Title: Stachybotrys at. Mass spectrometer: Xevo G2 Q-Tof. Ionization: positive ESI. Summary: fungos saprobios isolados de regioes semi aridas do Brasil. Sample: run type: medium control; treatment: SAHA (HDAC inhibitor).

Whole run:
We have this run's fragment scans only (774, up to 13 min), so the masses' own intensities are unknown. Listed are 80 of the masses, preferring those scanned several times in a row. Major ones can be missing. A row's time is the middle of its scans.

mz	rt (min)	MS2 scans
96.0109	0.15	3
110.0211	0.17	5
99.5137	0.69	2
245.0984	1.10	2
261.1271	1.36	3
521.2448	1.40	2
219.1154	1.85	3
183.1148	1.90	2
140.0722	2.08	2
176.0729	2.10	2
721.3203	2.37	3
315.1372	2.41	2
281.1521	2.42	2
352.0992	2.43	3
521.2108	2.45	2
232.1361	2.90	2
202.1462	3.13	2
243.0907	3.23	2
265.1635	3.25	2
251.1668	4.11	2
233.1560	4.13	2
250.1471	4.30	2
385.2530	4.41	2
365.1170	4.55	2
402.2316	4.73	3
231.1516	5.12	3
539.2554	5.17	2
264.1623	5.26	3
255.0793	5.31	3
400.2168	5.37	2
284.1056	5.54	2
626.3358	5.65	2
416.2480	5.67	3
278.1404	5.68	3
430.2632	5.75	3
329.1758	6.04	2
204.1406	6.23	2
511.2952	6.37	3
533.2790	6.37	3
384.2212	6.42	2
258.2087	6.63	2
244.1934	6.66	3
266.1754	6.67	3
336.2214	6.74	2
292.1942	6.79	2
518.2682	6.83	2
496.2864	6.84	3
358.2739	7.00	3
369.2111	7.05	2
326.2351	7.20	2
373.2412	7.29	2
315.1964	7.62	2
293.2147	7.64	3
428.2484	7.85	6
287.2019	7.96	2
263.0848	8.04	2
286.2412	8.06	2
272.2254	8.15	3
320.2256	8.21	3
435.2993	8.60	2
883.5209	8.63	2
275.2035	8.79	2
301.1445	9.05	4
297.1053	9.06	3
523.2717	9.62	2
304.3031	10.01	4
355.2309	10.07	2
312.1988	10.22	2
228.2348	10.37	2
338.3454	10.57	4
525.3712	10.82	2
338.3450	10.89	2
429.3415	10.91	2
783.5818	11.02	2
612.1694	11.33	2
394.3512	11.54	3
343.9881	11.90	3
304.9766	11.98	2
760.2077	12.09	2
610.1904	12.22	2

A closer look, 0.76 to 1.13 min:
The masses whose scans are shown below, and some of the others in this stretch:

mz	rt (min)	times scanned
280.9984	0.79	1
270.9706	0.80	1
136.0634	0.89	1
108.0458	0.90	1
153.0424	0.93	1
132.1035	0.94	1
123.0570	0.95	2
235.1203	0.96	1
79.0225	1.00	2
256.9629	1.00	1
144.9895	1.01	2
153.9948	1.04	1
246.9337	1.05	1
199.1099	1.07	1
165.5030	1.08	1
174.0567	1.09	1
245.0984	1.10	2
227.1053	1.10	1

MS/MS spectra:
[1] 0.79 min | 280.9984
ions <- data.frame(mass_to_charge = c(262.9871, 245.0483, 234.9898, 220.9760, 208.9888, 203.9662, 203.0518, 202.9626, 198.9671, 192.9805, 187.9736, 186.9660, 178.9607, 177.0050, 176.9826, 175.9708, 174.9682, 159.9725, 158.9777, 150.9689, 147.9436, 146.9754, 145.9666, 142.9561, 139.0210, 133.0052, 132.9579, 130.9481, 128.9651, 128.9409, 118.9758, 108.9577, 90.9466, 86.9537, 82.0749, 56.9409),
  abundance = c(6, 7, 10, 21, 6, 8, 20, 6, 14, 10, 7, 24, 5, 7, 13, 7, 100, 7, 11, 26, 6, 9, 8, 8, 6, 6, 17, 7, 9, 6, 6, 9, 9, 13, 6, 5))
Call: Tentative composition C8H9O9S+. Estimated probability 0.59.
Assigned peaks: m/z 234.9898 C7H7O7S+; m/z 220.9760 C6H5O7S+; m/z 192.9805 C5H5O6S+; m/z 174.9682 C5H3O5S+; m/z 150.9689 C3H3O5S+; m/z 146.9754 C4H3O4S+; m/z 132.9579 C3HO4S+; m/z 108.9577 CHO4S+

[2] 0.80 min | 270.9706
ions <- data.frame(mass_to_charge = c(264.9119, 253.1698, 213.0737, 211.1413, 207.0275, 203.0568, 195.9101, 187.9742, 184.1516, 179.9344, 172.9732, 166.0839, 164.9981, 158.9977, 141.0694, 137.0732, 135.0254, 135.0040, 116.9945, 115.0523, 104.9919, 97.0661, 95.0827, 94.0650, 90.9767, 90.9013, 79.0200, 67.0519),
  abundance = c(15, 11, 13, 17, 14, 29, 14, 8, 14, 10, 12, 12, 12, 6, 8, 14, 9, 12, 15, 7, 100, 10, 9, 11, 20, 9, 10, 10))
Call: No formula scored well. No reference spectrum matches.

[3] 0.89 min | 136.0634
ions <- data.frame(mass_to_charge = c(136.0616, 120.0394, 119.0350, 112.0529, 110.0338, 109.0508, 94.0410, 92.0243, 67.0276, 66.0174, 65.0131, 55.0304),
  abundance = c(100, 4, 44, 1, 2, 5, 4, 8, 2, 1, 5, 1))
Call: Ion formula C5H6N5+; adduct and structure open. Estimated probability 1.00. Likely class: Imidazopyrimidines.
Assigned peaks: m/z 136.0616 precursor; m/z 119.0350 C5H3N4+; m/z 109.0508 C4H5N4+; m/z 92.0243 C4H2N3+; m/z 65.0131 C3HN2+

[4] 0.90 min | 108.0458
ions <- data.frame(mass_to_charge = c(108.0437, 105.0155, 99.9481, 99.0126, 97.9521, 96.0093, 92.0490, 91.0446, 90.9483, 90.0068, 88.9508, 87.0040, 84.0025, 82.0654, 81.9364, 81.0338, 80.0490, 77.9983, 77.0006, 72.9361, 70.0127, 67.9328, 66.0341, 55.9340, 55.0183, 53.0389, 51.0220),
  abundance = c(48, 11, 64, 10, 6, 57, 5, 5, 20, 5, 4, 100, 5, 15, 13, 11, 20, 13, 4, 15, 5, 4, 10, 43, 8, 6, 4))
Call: Tentative composition C6H6NO+. Another ion of the same compound would help confirm this. Much of the strong signal is not assigned to this ion.

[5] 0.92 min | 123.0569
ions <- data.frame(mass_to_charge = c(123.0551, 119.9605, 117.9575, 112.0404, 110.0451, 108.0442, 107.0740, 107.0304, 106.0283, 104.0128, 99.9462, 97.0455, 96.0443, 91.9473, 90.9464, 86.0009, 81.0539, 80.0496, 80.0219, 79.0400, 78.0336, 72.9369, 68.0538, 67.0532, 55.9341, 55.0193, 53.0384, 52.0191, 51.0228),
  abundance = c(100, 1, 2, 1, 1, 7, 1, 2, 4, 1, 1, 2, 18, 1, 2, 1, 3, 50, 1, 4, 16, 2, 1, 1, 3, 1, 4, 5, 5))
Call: Formula C6H6N2O, ion [M+H]+. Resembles Nicotinamide (NC(=O)c1cccnc1) but not peak for peak; possibly an isomer. Class: Organoheterocyclic compounds > Pyridines and derivatives.
Assigned peaks: m/z 123.0551 precursor; m/z 106.0283 C6H4NO+; m/z 96.0443 C5H6NO+; m/z 80.0496 C5H6N+; m/z 78.0336 C5H4N+; m/z 53.0384 C4H5+; m/z 52.0191 C3H2N+; m/z 51.0228 C4H3+

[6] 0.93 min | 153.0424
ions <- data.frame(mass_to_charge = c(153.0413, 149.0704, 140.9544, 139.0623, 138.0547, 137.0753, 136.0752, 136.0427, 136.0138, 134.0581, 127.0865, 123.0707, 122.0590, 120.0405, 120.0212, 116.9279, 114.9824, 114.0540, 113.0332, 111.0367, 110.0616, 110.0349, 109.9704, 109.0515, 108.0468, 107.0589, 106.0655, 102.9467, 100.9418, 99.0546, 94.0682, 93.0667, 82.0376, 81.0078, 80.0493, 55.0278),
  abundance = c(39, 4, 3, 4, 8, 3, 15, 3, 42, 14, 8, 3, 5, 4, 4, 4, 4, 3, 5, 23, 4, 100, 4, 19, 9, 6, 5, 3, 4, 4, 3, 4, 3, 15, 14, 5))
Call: C5H5N4O2+; most likely C5H4N4O2 as [M+H]+. No structure assigned. Estimated probability 0.97.
Assigned peaks: m/z 153.0413 precursor; m/z 113.0332 C4H5N2O2+; m/z 110.0349 C4H4N3O+; m/z 109.0515 C4H5N4+; m/z 81.0078 C3HN2O+
Structure candidates for C5H4N4O2 [M+H]+, most likely first: 26% Oxypurinol, O=c1nc2[nH][nH]cc-2c(=O)[nH]1; 8% 7-hydroxy-1H-pyrazolo[5,4-d]pyrimidin-4-one, O=c1ncn(O)c2[nH]ncc12; 66% something else

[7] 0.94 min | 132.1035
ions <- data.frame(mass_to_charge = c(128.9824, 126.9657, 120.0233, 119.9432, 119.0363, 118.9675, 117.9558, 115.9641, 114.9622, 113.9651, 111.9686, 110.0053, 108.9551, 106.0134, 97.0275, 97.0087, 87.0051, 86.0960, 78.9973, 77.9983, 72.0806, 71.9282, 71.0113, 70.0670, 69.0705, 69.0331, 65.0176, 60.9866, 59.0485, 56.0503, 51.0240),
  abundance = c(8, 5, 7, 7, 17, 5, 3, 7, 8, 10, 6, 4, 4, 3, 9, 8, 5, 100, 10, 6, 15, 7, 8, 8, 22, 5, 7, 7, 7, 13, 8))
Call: C6H14NO2+; most likely C6H13NO2 as [M+H]+. No structure assigned. Estimated probability 0.90. Likely class: Carboxylic acids and derivatives.
Assigned peaks: m/z 86.0960 C5H12N+; m/z 72.0806 C4H10N+; m/z 69.0705 C5H9+; m/z 69.0331 C4H5O+; m/z 59.0485 C3H7O+; m/z 56.0503 C3H6N+
Structure candidates for C6H13NO2 [M+H]+, most likely first: 26% Isoleucine, CCC(C)C(N)C(=O)O; 6% Leucine, CC(C)CC(N)C(=O)O; 6% tert-leucine, CC(C)(C)C(N)C(=O)O; 62% something else

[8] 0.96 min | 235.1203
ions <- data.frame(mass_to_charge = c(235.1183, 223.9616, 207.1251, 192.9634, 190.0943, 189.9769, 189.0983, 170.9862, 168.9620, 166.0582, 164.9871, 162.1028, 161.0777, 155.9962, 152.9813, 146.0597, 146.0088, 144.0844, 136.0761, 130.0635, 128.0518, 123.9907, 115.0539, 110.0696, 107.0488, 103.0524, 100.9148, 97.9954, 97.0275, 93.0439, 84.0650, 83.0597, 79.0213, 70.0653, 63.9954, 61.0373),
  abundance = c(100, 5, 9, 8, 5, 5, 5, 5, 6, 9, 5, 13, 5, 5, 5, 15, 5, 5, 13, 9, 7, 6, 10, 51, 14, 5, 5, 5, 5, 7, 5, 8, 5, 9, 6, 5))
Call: Tentative composition C11H15N4O2+.

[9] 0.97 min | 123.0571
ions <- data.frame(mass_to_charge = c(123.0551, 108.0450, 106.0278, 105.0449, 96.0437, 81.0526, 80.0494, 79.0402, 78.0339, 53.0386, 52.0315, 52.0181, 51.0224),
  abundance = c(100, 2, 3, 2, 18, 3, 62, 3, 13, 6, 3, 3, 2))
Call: [M+H]+, C6H6N2O, NC(=O)c1cccnc1, Nicotinamide [level 2].
Assigned peaks: m/z 123.0551 precursor; m/z 106.0278 C6H4NO+; m/z 105.0449 C6H5N2+; m/z 96.0437 C5H6NO+; m/z 80.0494 C5H6N+; m/z 78.0339 C5H4N+; m/z 53.0386 C4H5+; m/z 52.0181 C3H2N+; m/z 51.0224 C4H3+

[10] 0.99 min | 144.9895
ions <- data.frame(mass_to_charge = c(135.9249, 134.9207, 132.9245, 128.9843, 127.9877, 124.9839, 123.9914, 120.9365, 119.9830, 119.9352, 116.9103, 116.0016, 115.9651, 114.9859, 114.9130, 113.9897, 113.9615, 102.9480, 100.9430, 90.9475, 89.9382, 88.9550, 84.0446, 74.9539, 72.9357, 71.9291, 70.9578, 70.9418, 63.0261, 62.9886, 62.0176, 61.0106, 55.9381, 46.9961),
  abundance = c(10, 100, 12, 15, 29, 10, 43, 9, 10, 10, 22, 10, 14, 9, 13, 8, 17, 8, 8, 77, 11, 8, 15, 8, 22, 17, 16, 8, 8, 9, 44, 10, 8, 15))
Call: Reads as inorganic or metal-containing ion. Estimated probability 0.80.

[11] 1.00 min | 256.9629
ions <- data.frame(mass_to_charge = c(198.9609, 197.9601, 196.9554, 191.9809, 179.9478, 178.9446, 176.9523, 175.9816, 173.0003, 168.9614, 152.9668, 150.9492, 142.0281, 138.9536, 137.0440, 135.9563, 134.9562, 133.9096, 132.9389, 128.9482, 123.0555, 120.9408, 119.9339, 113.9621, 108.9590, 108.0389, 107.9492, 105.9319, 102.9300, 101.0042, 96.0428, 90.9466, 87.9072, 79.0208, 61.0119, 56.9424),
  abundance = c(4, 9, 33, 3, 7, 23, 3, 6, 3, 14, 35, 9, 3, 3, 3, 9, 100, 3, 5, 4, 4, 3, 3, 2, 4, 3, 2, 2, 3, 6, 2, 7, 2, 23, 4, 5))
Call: Reads as inorganic or metal-containing ion. Estimated probability 0.80.

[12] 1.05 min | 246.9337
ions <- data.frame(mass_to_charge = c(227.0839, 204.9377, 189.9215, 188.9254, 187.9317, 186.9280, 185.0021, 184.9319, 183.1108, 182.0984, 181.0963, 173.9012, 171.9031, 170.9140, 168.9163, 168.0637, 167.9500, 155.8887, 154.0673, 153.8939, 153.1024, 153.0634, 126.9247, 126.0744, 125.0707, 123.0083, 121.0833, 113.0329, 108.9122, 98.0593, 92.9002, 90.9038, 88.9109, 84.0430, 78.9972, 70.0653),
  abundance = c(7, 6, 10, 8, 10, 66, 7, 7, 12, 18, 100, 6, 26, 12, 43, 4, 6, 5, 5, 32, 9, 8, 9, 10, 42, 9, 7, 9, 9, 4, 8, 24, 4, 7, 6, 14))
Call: No formula scored well. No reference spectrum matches.

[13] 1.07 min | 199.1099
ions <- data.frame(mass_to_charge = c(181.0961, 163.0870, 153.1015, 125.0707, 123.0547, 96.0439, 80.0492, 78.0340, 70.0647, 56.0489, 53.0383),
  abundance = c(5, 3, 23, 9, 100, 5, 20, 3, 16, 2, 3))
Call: Ion formula C9H15N2O3+; adduct and structure open. Estimated probability 0.98.
Assigned peaks: m/z 181.0961 C9H13N2O2+; m/z 153.1015 C8H13N2O+; m/z 125.0707 C6H9N2O+; m/z 123.0547 C6H7N2O+; m/z 96.0439 C5H6NO+; m/z 80.0492 C5H6N+; m/z 70.0647 C4H8N+

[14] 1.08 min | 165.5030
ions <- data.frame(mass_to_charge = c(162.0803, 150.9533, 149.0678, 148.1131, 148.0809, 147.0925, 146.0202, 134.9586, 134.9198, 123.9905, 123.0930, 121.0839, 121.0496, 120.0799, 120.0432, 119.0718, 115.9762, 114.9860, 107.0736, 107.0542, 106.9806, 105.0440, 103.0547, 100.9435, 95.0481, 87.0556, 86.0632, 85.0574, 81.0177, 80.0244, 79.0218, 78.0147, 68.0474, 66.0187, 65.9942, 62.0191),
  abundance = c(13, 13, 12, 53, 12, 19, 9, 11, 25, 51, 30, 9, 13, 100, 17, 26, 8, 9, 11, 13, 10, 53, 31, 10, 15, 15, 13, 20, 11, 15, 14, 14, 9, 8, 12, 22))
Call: No formula scored well. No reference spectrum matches.

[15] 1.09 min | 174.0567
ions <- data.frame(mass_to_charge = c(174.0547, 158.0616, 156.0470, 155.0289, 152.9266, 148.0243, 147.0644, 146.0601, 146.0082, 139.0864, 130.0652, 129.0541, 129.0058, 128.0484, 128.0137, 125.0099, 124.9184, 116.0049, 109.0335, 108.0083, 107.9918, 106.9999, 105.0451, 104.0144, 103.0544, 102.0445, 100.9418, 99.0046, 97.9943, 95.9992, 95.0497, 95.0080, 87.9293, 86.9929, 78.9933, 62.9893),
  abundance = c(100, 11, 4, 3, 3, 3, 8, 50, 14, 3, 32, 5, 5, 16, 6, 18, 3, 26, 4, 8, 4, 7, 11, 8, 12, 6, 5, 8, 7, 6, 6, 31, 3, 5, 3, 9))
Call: C10H8NO2+; most likely C10H7NO2 as [M+H]+. No structure assigned.

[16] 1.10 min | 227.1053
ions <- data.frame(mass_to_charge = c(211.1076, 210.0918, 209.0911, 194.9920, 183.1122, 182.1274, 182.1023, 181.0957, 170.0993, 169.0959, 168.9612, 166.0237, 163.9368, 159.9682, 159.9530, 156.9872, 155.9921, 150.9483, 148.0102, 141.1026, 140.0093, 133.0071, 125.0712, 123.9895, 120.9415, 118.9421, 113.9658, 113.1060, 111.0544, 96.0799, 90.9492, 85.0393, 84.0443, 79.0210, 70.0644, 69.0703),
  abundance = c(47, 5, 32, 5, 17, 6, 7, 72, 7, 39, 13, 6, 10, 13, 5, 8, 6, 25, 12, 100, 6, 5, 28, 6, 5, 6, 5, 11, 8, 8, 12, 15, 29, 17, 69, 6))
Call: [M+H]+ of C10H14N2O4; a weak lead is Cyclo(Pro-Glu), O=C(O)CCC1NC(=O)C2CCCN2C1=O or something close to it. Estimated probability 0.65.
Assigned peaks: m/z 209.0911 C10H13N2O3+; m/z 183.1122 C9H15N2O2+; m/z 181.0957 C9H13N2O2+; m/z 169.0959 C8H13N2O2+; m/z 141.1026 C7H13N2O+; m/z 125.0712 C6H9N2O+; m/z 113.1060 C6H13N2+; m/z 111.0544 C5H7N2O+; m/z 96.0799 C6H10N+; m/z 85.0393 C3H5N2O+; m/z 84.0443 C4H6NO+; m/z 70.0644 C4H8N+; m/z 69.0703 C5H9+

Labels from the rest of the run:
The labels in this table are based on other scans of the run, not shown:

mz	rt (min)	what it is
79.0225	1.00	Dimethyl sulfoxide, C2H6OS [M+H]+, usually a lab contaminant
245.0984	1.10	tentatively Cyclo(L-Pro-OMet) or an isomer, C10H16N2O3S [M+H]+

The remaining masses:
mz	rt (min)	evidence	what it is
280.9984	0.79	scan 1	tentatively C8H9O9S+
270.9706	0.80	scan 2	unlabelled
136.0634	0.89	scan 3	C5H6N5+
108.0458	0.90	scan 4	tentatively C6H6NO+ (the spectrum may be mixed)
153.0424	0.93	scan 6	probably C5H4N4O2 [M+H]+
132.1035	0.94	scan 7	probably C6H13NO2 [M+H]+
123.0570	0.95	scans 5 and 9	putatively Nicotinamide, C6H6N2O [M+H]+
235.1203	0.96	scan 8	tentatively C11H15N4O2+
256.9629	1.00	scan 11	probably an inorganic or metal-containing ion
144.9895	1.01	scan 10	probably an inorganic or metal-containing ion
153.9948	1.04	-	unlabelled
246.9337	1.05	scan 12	unlabelled
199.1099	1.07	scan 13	C9H15N2O3+
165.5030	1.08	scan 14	unlabelled
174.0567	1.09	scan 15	probably C10H7NO2 [M+H]+
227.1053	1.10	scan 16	tentatively Cyclo(Pro-Glu) or an isomer, C10H14N2O4 [M+H]+